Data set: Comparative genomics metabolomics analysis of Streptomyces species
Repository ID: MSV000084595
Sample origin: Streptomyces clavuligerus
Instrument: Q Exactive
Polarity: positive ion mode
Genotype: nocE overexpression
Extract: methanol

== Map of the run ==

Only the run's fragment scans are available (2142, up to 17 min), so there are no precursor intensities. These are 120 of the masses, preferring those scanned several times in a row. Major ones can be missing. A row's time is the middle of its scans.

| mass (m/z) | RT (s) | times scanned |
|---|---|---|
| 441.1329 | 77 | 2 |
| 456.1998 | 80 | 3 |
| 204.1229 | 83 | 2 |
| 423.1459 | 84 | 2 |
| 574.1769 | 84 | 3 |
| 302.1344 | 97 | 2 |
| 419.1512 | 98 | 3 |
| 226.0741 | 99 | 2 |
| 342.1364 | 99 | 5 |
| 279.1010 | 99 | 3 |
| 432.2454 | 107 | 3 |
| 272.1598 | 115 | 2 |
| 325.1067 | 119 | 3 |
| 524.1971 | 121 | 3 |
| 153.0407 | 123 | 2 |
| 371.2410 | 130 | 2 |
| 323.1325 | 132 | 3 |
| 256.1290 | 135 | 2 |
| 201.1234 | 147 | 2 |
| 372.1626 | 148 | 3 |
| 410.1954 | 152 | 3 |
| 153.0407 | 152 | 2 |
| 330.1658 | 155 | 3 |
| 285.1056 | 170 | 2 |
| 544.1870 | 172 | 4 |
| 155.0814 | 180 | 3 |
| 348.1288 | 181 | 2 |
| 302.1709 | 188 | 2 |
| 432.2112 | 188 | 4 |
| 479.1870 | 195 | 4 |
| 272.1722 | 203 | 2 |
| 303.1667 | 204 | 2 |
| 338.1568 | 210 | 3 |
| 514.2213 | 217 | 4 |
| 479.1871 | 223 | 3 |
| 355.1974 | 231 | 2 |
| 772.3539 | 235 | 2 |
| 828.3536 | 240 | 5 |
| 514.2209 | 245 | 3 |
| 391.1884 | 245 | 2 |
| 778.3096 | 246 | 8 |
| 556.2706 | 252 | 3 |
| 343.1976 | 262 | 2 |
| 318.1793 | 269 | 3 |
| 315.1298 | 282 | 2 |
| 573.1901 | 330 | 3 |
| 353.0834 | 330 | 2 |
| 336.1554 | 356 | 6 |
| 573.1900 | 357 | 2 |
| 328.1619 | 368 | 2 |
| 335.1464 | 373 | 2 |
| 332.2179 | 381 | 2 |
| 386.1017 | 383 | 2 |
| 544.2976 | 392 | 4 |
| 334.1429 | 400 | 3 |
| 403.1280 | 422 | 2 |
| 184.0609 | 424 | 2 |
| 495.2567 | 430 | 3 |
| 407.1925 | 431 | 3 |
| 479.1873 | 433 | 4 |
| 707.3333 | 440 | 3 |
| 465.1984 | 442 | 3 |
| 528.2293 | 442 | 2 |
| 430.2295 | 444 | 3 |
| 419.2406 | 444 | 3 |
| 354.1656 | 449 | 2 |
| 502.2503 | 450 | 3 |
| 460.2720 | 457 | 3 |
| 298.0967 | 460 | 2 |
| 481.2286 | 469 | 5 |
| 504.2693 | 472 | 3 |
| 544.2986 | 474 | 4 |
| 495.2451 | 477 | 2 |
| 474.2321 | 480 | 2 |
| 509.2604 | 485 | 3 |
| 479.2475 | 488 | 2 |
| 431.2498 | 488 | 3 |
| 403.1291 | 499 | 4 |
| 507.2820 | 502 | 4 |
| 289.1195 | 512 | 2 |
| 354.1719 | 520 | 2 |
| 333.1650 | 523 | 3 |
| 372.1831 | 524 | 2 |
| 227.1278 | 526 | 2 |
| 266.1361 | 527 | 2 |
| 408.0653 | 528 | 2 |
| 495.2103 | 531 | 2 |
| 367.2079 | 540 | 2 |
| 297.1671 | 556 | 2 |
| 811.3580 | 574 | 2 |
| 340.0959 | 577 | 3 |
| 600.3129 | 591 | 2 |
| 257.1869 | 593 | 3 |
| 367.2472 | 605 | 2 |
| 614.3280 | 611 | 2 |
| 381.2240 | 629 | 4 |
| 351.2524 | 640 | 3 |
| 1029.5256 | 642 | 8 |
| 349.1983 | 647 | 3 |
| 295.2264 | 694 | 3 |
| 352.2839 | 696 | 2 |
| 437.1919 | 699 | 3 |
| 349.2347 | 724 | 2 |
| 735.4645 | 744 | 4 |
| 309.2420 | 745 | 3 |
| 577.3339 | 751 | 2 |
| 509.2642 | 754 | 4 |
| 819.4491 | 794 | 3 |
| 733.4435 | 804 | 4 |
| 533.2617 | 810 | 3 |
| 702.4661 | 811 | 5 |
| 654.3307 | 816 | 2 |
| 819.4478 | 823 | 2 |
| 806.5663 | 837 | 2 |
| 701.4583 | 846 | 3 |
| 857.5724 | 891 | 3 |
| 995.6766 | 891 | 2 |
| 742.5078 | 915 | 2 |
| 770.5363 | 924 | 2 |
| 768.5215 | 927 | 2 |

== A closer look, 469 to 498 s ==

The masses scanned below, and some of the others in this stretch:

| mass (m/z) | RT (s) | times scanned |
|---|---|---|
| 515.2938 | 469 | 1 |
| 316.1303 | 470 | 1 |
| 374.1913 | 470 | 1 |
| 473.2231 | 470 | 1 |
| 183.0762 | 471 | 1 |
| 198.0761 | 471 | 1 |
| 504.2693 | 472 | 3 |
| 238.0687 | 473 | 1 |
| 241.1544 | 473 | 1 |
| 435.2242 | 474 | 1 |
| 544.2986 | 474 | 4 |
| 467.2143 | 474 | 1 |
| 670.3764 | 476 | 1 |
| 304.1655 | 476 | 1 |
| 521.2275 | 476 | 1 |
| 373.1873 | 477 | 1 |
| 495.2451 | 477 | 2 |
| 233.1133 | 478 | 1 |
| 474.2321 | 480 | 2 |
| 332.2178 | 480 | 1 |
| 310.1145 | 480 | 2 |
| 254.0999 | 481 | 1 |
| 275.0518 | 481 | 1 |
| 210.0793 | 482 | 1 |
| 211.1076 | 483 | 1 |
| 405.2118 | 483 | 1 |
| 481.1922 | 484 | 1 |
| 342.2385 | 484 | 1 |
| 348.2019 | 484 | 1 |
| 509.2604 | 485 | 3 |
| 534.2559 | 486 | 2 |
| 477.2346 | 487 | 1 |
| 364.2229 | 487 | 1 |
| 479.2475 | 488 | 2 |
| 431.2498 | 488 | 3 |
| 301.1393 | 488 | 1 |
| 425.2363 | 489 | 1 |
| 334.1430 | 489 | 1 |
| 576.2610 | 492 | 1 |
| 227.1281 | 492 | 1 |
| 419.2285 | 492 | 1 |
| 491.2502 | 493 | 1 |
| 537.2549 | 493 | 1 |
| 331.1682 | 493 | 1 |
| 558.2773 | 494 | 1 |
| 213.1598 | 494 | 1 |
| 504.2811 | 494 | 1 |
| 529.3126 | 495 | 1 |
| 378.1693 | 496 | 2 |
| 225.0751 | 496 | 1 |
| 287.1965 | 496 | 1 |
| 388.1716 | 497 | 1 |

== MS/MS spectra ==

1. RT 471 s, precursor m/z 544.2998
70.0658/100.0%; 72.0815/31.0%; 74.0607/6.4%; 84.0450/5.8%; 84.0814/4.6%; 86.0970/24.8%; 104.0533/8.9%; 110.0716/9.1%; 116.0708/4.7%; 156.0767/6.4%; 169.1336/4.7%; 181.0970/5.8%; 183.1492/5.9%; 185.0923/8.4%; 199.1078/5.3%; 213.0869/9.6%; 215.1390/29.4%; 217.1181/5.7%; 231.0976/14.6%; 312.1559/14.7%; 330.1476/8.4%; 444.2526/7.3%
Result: Likely formula C24H41N5O9 ([M+H]+, ion C24H42N5O9+).
Fragment ions: 312.1559 C14H22N3O5+ | 231.0976 C9H15N2O5+ | 217.1181 C9H17N2O4+ | 215.1390 C10H19N2O3+ | 213.0869 C9H13N2O4+ | 199.1078 C9H15N2O3+ | 185.0923 C8H13N2O3+ | 183.1492 C10H19N2O+ | 181.0970 C9H13N2O2+ | 169.1336 C9H17N2O+ | 156.0767 C6H10N3O2+ | 116.0708 C5H10NO2+ | 110.0716 C5H8N3+ | 86.0970 C5H12N+ | 84.0814 C5H10N+ | 84.0450 C4H6NO+ | 74.0607 C3H8NO+ | 72.0815 C4H10N+ | 70.0658 C4H8N+

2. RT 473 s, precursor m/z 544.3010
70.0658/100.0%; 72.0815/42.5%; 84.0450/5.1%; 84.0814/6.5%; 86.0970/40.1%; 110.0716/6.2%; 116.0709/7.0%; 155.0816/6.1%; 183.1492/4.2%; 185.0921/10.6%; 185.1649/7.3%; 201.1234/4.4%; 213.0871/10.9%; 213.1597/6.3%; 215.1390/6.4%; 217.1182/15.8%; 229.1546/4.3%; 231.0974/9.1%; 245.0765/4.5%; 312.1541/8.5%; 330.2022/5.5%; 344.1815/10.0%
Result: By mass alone: 155.0816 C7H11N2O2+, 116.0709 C5H10NO2+, 110.0716 C5H8N3+, 86.0970 C5H12N+, 84.0814 C5H10N+, 84.0450 C4H6NO+, 72.0815 C4H10N+. Commonly read as 86.0970 (leucine or isoleucine immonium), though other structures fit. Formula: undetermined. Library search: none.

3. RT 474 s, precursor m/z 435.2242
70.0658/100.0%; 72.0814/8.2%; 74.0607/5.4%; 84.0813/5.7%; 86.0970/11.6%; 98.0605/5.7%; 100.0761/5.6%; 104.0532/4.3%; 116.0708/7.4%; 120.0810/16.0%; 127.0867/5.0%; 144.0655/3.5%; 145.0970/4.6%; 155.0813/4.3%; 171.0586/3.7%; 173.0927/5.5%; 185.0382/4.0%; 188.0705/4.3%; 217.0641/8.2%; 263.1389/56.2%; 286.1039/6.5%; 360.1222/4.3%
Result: Likely formula C21H30N4O6 ([M+H]+, ion C21H31N4O6+).
Fragment ions: 286.1039 C11H16N3O6+ | 263.1389 C14H19N2O3+ | 188.0705 C11H10NO2+ | 173.0927 C7H13N2O3+ | 155.0813 C7H11N2O2+ | 145.0970 C6H13N2O2+ | 127.0867 C6H11N2O+ | 120.0810 C8H10N+ | 116.0708 C5H10NO2+ | 100.0761 C5H10NO+ | 98.0605 C5H8NO+ | 86.0970 C5H12N+ | 84.0813 C5H10N+ | 74.0607 C3H8NO+ | 72.0814 C4H10N+ | 70.0658 C4H8N+

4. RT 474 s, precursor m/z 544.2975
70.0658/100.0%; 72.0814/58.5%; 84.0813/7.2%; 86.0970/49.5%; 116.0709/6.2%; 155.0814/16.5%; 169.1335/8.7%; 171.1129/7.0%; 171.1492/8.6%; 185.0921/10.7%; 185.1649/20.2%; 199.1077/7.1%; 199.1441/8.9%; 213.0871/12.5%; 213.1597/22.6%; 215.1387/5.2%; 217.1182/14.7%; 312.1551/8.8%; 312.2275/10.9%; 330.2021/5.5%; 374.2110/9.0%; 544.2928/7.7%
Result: Likely formula C24H41N5O9 ([M+H]+, ion C24H42N5O9+).
Fragment ions: 544.2928 C24H42N5O9+ precursor | 330.2021 C15H28N3O5+ | 312.1551 C14H22N3O5+ | 217.1182 C9H17N2O4+ | 215.1387 C10H19N2O3+ | 213.1597 C11H21N2O2+ | 213.0871 C9H13N2O4+ | 199.1441 C10H19N2O2+ | 199.1077 C9H15N2O3+ | 185.1649 C10H21N2O+ | 185.0921 C8H13N2O3+ | 171.1492 C9H19N2O+ | 171.1129 C8H15N2O2+ | 169.1335 C9H17N2O+ | 155.0814 C7H11N2O2+ | 116.0709 C5H10NO2+ | 86.0970 C5H12N+ | 84.0813 C5H10N+ | 72.0814 C4H10N+ | 70.0658 C4H8N+

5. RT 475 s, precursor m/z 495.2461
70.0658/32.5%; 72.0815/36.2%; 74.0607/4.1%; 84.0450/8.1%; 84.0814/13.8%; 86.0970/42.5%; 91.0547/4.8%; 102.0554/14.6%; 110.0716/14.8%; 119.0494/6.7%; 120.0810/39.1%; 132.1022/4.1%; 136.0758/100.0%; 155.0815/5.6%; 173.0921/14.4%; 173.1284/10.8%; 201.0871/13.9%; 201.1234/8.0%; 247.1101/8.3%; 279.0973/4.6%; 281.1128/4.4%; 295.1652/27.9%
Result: Ion formula probably C23H35N4O8+. A better scan would help confirm this.
Fragment ions: 295.1652 C15H23N2O4+ | 279.0973 C13H15N2O5+ | 201.1234 C9H17N2O3+ | 201.0871 C8H13N2O4+ | 173.1284 C8H17N2O2+ | 173.0921 C7H13N2O3+ | 155.0815 C7H11N2O2+ | 136.0758 C8H10NO+ | 132.1022 C6H14NO2+ | 120.0810 C8H10N+ | 119.0494 C8H7O+ | 110.0716 C5H8N3+ | 102.0554 C4H8NO2+ | 91.0547 C7H7+ | 86.0970 C5H12N+ | 84.0814 C5H10N+ | 84.0450 C4H6NO+ | 74.0607 C3H8NO+ | 72.0815 C4H10N+ | 70.0658 C4H8N+

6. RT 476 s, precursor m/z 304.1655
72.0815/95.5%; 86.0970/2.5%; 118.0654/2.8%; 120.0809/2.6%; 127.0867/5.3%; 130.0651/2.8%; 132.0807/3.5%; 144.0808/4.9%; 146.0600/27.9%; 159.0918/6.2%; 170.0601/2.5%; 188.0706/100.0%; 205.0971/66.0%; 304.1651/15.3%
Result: C16H21N3O3, seen as [M+H]+. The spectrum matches Val-trp, CC(C)C(N)C(=O)NC(Cc1c[nH]c2ccccc12)C(=O)O (MSI level 2).
Fragment ions: 304.1651 C16H22N3O3+ precursor | 205.0971 C11H13N2O2+ (*NC(Cc1c[nH]c2ccccc12)C(=O)O) | 188.0706 C11H10NO2+ (*C(Cc1c[nH]c2ccccc12)C(=O)O) | 170.0601 C11H8NO+ | 159.0918 C10H11N2+ tryptophan immonium | 146.0600 C9H8NO+ | 144.0808 C10H10N+ | 132.0807 C9H10N+ (*Cc1c[nH]c2ccccc12) | 130.0651 C9H8N+ indolylmethyl (quinolinium) | 127.0867 C6H11N2O+ | 120.0809 C8H10N+ | 86.0970 C5H12N+ | 72.0815 C4H10N+ valine immonium

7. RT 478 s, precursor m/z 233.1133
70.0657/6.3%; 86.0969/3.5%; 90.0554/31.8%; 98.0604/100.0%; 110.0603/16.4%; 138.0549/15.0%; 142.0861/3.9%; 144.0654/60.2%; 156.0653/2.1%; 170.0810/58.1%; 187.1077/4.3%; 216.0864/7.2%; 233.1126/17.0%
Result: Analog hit: Gamma-Glutamylalanine | CC(NC(=O)CCC(N)C(=O)O)C(=O)O | [M+H]+ | delta +14.0157 | +CH2. Ion C9H17N2O5+, neutral C9H16N2O5. Probably one more CH2 (methylated form or homolog); the site is not known. The scaffold is a hypothesis.
Fragment ions: 233.1126 C9H17N2O5+ precursor | 216.0864 C9H14NO5+ loss of NH3 | 187.1077 C8H15N2O3+ loss of CH2O2 | 170.0810 C8H12NO3+ loss of CH5NO2 | 156.0653 C7H10NO3+ loss of C2H7NO2 | 144.0654 C6H10NO3+ loss of C3H7NO2 | 142.0861 C7H12NO2+ loss of C2H5NO3 | 110.0603 C6H8NO+ | 98.0604 C5H8NO+ | 90.0554 C3H8NO2+ | 70.0657 C4H8N+

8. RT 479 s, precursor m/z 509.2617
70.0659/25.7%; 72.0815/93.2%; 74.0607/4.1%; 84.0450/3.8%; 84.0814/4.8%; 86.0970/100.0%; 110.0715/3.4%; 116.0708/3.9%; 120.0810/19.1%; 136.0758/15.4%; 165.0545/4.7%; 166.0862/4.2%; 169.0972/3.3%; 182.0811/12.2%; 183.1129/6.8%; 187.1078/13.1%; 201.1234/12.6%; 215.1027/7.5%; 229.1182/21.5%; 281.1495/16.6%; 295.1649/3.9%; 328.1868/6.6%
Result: Ion formula probably C24H37N4O8+.
Fragment ions: 328.1868 C15H26N3O5+ | 281.1495 C14H21N2O4+ | 229.1182 C10H17N2O4+ | 215.1027 C9H15N2O4+ | 201.1234 C9H17N2O3+ | 187.1078 C8H15N2O3+ | 183.1129 C9H15N2O2+ | 182.0811 C9H12NO3+ | 166.0862 C9H12NO2+ | 165.0545 C9H9O3+ | 136.0758 C8H10NO+ | 120.0810 C8H10N+ | 86.0970 C5H12N+ | 84.0814 C5H10N+ | 74.0607 C3H8NO+ | 72.0815 C4H10N+ | 70.0659 C4H8N+

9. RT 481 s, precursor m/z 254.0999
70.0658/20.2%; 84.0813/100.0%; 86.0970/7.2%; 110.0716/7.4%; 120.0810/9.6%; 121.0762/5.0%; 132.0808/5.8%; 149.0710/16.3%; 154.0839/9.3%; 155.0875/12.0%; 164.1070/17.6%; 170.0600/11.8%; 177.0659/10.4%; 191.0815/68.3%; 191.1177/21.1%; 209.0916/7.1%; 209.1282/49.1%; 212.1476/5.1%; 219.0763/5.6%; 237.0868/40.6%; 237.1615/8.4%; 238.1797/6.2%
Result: Ion formula probably C10H17NNaO5+. This ion alone may not settle the call. Some main peaks are unassigned, so the spectrum may be mixed.

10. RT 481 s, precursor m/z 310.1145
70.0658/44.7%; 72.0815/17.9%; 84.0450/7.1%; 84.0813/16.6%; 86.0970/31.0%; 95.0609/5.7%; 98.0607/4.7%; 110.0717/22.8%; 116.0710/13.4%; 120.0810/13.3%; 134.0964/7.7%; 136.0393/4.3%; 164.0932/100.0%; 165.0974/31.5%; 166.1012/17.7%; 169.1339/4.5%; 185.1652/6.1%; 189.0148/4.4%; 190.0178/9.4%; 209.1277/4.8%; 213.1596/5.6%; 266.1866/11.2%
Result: Tentatively CN(C)c1ncnc2c1ncn2C1OC(C(=O)O)C(O)C1O (C12H15N5O5, [M+H]+). A better scan would help confirm this.
Fragment ions: 164.0932 C7H10N5+ | 136.0393 C7H6NO2+ | 134.0964 C9H12N+ | 120.0810 C8H10N+ | 116.0710 C5H10NO2+ | 110.0717 C5H8N3+ | 98.0607 C5H8NO+ | 95.0609 C5H7N2+ | 86.0970 C5H12N+ | 84.0813 C5H10N+ | 84.0450 C4H6NO+ | 72.0815 C4H10N+ | 70.0658 C4H8N+
Chance of each structure for C12H15N5O5 [M+H]+: CN(C)c1ncnc2c1ncn2C1OC(C(=O)O)C(O)C1O: 0.62 | none of these: 0.38

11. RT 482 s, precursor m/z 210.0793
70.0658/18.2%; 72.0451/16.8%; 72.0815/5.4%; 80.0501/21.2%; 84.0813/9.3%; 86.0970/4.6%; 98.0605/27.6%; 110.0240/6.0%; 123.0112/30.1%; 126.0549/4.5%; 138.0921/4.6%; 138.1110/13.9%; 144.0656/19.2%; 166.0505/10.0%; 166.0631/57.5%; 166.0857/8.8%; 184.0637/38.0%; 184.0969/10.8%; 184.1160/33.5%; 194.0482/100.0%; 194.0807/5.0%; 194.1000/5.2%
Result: Tentatively 3[N-Morpholino]propane sulfonic acid, O=S(=O)(O)CCCN1CCOCC1 (C7H15NO4S, [M+H]+).
Fragment ions: 194.0482 C6H12NO4S+ loss of CH4 | 184.0637 C5H14NO4S+ loss of C2H2 | 144.0656 C6H10NO3+ | 126.0549 C6H8NO2+ | 123.0112 C3H7O3S+ loss of C4H9NO | 110.0240 C5H4NO2+ | 98.0605 C5H8NO+ | 86.0970 C5H12N+ | 84.0813 C5H10N+ | 80.0501 C5H6N+ | 72.0815 C4H10N+ | 72.0451 C3H6NO+ | 70.0658 C4H8N+
Chance of each structure for C7H15NO4S [M+H]+: 3[N-Morpholino]propane sulfonic acid, O=S(=O)(O)CCCN1CCOCC1: 0.58 | none of these: 0.42

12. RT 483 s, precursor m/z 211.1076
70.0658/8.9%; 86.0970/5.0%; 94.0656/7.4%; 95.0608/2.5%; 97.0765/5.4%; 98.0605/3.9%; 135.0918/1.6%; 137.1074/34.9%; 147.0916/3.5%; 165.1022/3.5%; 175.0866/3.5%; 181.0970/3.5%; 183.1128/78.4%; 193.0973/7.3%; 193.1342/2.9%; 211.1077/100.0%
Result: The ion is C10H15N2O3+.
Fragment ions: 211.1077 C10H15N2O3+ precursor | 193.0973 C10H13N2O2+ loss of H2O | 183.1128 C9H15N2O2+ loss of CO | 181.0970 C9H13N2O2+ loss of CH2O | 175.0866 C10H11N2O+ loss of 2 H2O | 165.1022 C9H13N2O+ loss of CH2O2 | 147.0916 C9H11N2+ loss of CH2O2 + H2O | 137.1074 C8H13N2+ loss of C2H2O3 | 98.0605 C5H8NO+ | 97.0765 C5H9N2+ | 94.0656 C6H8N+ | 86.0970 C5H12N+ | 70.0658 C4H8N+

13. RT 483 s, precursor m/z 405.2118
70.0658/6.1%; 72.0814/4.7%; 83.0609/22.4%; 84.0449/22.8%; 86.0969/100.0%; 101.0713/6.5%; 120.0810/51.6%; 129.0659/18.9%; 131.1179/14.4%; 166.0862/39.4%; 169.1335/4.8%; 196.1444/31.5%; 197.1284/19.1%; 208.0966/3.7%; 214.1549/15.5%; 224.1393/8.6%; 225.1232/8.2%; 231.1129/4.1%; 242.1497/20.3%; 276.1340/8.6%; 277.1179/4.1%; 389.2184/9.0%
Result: Ion formula probably C20H29N4O5+. This ion alone may not settle the call.
Fragment ions: 277.1179 C14H17N2O4+ | 276.1340 C14H18N3O3+ | 242.1497 C11H20N3O3+ | 231.1129 C13H15N2O2+ | 225.1232 C11H17N2O3+ | 224.1393 C11H18N3O2+ | 214.1549 C10H20N3O2+ | 197.1284 C10H17N2O2+ | 196.1444 C10H18N3O+ | 169.1335 C9H17N2O+ | 166.0862 C9H12NO2+ | 131.1179 C6H15N2O+ | 129.0659 C5H9N2O2+ | 120.0810 C8H10N+ | 101.0713 C4H9N2O+ | 86.0969 C5H12N+ | 84.0449 C4H6NO+ | 83.0609 C4H7N2+ | 72.0814 C4H10N+ | 70.0658 C4H8N+

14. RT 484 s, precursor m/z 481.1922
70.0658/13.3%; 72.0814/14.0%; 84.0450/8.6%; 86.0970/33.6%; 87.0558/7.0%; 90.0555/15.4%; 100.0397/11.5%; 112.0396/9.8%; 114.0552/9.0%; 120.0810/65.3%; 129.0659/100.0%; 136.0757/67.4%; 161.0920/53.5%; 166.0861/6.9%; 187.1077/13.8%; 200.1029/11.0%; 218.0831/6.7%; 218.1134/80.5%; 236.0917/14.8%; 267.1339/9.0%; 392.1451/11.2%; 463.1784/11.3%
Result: By mass alone: 161.0920 C6H13N2O3+, 136.0757 C8H10NO+, 129.0659 C5H9N2O2+, 120.0810 C8H10N+, 114.0552 C5H8NO2+, 112.0396 C5H6NO2+, 100.0397 C4H6NO2+, 90.0555 C3H8NO2+, 87.0558 C3H7N2O+, 86.0970 C5H12N+, 84.0450 C4H6NO+, 72.0814 C4H10N+, 70.0658 C4H8N+. Commonly read as 136.0757 (tyrosine immonium), 120.0810 (phenylalanine immonium), 86.0970 (leucine or isoleucine immonium), though other structures fit. Tentative formulas, best first: C21H29N4O9+ 0.31. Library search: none.

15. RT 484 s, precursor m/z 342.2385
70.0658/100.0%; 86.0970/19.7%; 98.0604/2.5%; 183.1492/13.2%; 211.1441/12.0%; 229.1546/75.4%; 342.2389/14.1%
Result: [M+H]+, C17H31N3O4, CCC(C)C(N)C(=O)N1CCCC1C(=O)NC(C(=O)O)C(C)CC, diprotin A [level 2] Regioisomers cannot be ruled out by MS2.
Fragment ions: 342.2389 C17H32N3O4+ precursor | 229.1546 C11H21N2O3+ | 211.1441 C11H19N2O2+ | 183.1492 C10H19N2O+ | 98.0604 C5H8NO+ | 86.0970 C5H12N+ | 70.0658 C4H8N+

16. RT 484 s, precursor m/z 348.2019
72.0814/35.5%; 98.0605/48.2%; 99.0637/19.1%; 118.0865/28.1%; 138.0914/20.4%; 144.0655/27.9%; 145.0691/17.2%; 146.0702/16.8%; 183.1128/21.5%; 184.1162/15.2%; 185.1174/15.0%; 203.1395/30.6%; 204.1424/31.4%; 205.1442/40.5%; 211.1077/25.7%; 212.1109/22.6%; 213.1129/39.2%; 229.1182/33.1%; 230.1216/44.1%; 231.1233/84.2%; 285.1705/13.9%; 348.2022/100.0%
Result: By mass alone: 144.0655 C6H10NO3+, 138.0914 C8H12NO+, 118.0865 C5H12NO2+, 98.0605 C5H8NO+, 72.0814 C4H10N+. Formula: undetermined. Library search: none.

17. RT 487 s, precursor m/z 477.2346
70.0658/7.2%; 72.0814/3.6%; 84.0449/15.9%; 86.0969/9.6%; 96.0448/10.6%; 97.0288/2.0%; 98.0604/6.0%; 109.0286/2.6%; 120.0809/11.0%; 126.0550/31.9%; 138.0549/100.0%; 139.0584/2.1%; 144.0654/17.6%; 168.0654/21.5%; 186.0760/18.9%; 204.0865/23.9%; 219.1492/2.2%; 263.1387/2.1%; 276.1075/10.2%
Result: Ion formula probably C23H33N4O7+. This ion alone may not settle the call.
Fragment ions: 276.1075 C11H18NO7+ | 204.0865 C8H14NO5+ | 186.0760 C8H12NO4+ | 168.0654 C8H10NO3+ | 144.0654 C6H10NO3+ | 138.0549 C7H8NO2+ | 126.0550 C6H8NO2+ | 120.0809 C8H10N+ | 98.0604 C5H8NO+ | 96.0448 C5H6NO+ | 86.0969 C5H12N+ | 84.0449 C4H6NO+ | 70.0658 C4H8N+

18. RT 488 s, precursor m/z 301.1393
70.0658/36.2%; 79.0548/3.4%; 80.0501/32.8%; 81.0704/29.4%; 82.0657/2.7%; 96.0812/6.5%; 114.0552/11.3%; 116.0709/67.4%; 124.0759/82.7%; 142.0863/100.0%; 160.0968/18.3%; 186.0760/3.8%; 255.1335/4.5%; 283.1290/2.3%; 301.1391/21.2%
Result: Likely formula C13H20N2O6 ([M+H]+, ion C13H21N2O6+).
Fragment ions: 301.1391 C13H21N2O6+ precursor | 255.1335 C12H19N2O4+ loss of CH2O2 | 160.0968 C7H14NO3+ | 142.0863 C7H12NO2+ | 124.0759 C7H10NO+ | 116.0709 C5H10NO2+ | 114.0552 C5H8NO2+ | 96.0812 C6H10N+ | 81.0704 C6H9+ | 80.0501 C5H6N+ | 70.0658 C4H8N+

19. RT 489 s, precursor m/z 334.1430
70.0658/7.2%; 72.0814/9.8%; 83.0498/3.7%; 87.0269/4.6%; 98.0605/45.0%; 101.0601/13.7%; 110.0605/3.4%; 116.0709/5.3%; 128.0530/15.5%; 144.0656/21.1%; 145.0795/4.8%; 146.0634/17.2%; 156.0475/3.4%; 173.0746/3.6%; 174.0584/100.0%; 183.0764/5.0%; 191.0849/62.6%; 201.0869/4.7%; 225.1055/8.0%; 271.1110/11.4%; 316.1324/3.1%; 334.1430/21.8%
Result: Likely formula C13H23N3O5S ([M+H]+, ion C13H24N3O5S+). Class: Carboxylic acids and derivatives.
Fragment ions: 334.1430 C13H24N3O5S+ precursor | 271.1110 C12H19N2O3S+ loss of CH5NO2 | 225.1055 C11H17N2OS+ | 201.0869 C8H13N2O4+ | 191.0849 C7H15N2O2S+ | 183.0764 C8H11N2O3+ | 174.0584 C7H12NO2S+ | 146.0634 C6H12NOS+ | 145.0795 C6H13N2S+ | 144.0656 C6H10NO3+ | 128.0530 C6H10NS+ | 116.0709 C5H10NO2+ | 101.0601 C5H9O2+ | 98.0605 C5H8NO+ | 87.0269 C4H7S+ | 72.0814 C4H10N+ | 70.0658 C4H8N+
Chance of each structure for C13H23N3O5S [M+H]+: CC1(C)SC(CNC(=O)CCCC(N)C(=O)O)NC1C(=O)O (in silico): 0.18 | none of these: 0.82

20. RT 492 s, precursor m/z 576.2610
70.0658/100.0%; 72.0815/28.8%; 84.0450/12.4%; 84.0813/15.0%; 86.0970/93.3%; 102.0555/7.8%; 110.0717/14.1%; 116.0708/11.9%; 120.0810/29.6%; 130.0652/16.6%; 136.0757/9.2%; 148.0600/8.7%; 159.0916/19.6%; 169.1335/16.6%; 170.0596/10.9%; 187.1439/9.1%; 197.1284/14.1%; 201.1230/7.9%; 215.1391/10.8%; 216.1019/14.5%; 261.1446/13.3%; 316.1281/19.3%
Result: By mass alone: 169.1335 C9H17N2O+, 159.0916 C10H11N2+, 136.0757 C8H10NO+, 130.0652 C9H8N+, 120.0810 C8H10N+, 116.0708 C5H10NO2+, 110.0717 C5H8N3+, 102.0555 C4H8NO2+, 86.0970 C5H12N+, 84.0813 C5H10N+, 84.0450 C4H6NO+, 72.0815 C4H10N+, 70.0658 C4H8N+. Commonly read as 159.0916 (tryptophan immonium), 130.0652 (indole methylene), 120.0810 (phenylalanine immonium), though other structures fit. Formula: undetermined. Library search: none.

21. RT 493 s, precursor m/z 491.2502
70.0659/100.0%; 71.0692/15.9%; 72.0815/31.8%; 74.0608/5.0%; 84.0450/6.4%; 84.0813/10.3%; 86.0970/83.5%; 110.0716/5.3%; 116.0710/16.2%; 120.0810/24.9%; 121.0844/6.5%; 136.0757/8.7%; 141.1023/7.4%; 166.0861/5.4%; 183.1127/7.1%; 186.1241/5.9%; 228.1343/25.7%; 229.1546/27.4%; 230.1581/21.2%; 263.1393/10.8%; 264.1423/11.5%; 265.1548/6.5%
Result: Likely formula C24H34N4O7 ([M+H]+, ion C24H35N4O7+).
Fragment ions: 265.1548 C14H21N2O3+ | 263.1393 C14H19N2O3+ | 229.1546 C11H21N2O3+ | 228.1343 C10H18N3O3+ | 186.1241 C8H16N3O2+ | 183.1127 C9H15N2O2+ | 166.0861 C9H12NO2+ | 141.1023 C7H13N2O+ | 136.0757 C8H10NO+ | 120.0810 C8H10N+ | 116.0710 C5H10NO2+ | 110.0716 C5H8N3+ | 86.0970 C5H12N+ | 84.0813 C5H10N+ | 84.0450 C4H6NO+ | 74.0608 C3H8NO+ | 72.0815 C4H10N+ | 70.0659 C4H8N+
Chance of each structure for C24H34N4O7 [M+H]+: CCC(C)C(NC(=O)C(N)CC(=O)O)C(=O)N1CCCC1C(=O)NC(Cc1ccccc1)C(=O)O: 0.07 | CC(C)CC(N)C(=O)NC(CC(=O)O)C(=O)N1CCCC1C(=O)NC(Cc1ccccc1)C(=O)O (in silico): 0.03 | none of these: 0.90

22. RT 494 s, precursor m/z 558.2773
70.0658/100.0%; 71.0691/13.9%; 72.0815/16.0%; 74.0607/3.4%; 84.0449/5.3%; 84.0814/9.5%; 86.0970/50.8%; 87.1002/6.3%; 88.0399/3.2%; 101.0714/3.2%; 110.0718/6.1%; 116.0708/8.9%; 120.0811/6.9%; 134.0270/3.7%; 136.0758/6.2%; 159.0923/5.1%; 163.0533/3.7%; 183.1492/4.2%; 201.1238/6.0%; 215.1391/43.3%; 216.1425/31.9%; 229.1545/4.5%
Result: By mass alone: 159.0923 C10H11N2+, 136.0758 C8H10NO+, 120.0811 C8H10N+, 116.0708 C5H10NO2+, 110.0718 C5H8N3+, 86.0970 C5H12N+, 84.0814 C5H10N+, 84.0449 C4H6NO+, 72.0815 C4H10N+. Commonly read as 86.0970 (leucine or isoleucine immonium), though other structures fit. Formula: undetermined. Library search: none.

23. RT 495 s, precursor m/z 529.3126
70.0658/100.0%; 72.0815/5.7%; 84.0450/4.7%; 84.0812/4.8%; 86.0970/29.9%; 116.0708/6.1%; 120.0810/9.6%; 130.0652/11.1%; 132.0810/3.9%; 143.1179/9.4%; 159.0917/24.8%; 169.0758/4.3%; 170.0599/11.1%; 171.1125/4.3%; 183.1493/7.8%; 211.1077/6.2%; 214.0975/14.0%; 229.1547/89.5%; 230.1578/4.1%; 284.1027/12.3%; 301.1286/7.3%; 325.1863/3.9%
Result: Ion formula probably C27H41N6O5+.
Fragment ions: 284.1027 C15H14N3O3+ | 229.1547 C11H21N2O3+ | 214.0975 C12H12N3O+ | 211.1077 C10H15N2O3+ | 183.1493 C10H19N2O+ | 171.1125 C8H15N2O2+ | 170.0599 C11H8NO+ | 169.0758 C11H9N2+ | 159.0917 C10H11N2+ | 143.1179 C7H15N2O+ | 130.0652 C9H8N+ | 120.0810 C8H10N+ | 116.0708 C5H10NO2+ | 86.0970 C5H12N+ | 84.0812 C5H10N+ | 84.0450 C4H6NO+ | 72.0815 C4H10N+ | 70.0658 C4H8N+

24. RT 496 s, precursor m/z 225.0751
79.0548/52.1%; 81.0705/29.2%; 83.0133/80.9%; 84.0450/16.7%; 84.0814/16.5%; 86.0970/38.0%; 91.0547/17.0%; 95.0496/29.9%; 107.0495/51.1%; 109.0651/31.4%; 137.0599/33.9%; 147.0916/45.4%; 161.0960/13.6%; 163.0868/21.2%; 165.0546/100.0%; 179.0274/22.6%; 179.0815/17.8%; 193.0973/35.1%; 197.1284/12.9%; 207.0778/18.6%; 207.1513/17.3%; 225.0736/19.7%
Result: Losses from the precursor: C2H4O2 to 165.0546. By mass alone: 109.0651 C7H9O+, 107.0495 C7H7O+, 95.0496 C6H7O+, 91.0547 C7H7+, 84.0450 C4H6NO+, 83.0133 C4H3O2+, 81.0705 C6H9+, 79.0548 C6H7+. Commonly read as 91.0547 (benzyl or tropylium), 84.0450 (glutamate or glutamine fragment), though other structures fit. Formula: undetermined. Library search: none.

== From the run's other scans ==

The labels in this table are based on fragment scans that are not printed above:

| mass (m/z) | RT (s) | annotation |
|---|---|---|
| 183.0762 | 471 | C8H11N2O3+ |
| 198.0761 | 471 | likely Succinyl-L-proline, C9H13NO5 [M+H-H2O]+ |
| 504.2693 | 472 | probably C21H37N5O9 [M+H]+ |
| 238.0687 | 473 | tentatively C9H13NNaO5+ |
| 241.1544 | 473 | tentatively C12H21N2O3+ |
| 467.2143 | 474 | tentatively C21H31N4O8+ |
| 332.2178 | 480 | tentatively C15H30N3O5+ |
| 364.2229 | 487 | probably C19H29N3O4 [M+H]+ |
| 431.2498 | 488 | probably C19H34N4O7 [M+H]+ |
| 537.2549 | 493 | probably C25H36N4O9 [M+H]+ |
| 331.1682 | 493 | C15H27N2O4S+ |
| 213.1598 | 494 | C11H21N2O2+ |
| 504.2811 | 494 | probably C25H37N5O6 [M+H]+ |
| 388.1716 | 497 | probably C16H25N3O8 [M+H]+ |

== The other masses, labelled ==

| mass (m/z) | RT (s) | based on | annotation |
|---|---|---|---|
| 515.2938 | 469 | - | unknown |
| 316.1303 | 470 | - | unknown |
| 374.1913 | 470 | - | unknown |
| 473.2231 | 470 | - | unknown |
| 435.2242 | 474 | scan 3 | probably C21H30N4O6 [M+H]+ |
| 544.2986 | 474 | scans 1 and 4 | probably C24H41N5O9 [M+H]+ |
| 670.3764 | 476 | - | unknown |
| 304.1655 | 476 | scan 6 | putatively Val-trp, C16H21N3O3 [M+H]+ |
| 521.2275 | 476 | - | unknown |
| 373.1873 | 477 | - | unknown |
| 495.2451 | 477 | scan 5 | tentatively C23H35N4O8+ |
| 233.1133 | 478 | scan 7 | probably C9H16N2O5 [M+H]+ |
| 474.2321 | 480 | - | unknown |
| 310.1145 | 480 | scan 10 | tentatively CN(C)c1ncnc2c1ncn2C1OC(C(=O)O)C(O)C1O, C12H15N5O5 [M+H]+ |
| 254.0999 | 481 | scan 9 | tentatively C10H17NNaO5+ (the spectrum may be mixed) |
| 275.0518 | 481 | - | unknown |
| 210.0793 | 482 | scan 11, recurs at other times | tentatively 3[N-Morpholino]propane sulfonic acid, C7H15NO4S [M+H]+, usually a lab contaminant (perhaps background, or a peak's tail) |
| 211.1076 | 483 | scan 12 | C10H15N2O3+ |
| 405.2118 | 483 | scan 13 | tentatively C20H29N4O5+ |
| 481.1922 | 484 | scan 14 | unknown |
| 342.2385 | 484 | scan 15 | putatively diprotin A or an isomer, C17H31N3O4 [M+H]+ |
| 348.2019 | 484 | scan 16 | unknown |
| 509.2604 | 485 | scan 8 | tentatively C24H37N4O8+ |
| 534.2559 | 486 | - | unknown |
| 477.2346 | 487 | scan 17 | tentatively C23H33N4O7+ |
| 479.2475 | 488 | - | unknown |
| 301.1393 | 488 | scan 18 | probably C13H20N2O6 [M+H]+ |
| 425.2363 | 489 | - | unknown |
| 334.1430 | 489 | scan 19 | probably C13H23N3O5S [M+H]+ |
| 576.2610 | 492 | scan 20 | unknown |
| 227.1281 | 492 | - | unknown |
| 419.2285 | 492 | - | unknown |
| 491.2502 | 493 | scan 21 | probably C24H34N4O7 [M+H]+ |
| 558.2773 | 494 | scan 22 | unknown |
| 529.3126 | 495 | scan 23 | tentatively C27H41N6O5+ |
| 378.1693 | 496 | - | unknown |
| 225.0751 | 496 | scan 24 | unknown |
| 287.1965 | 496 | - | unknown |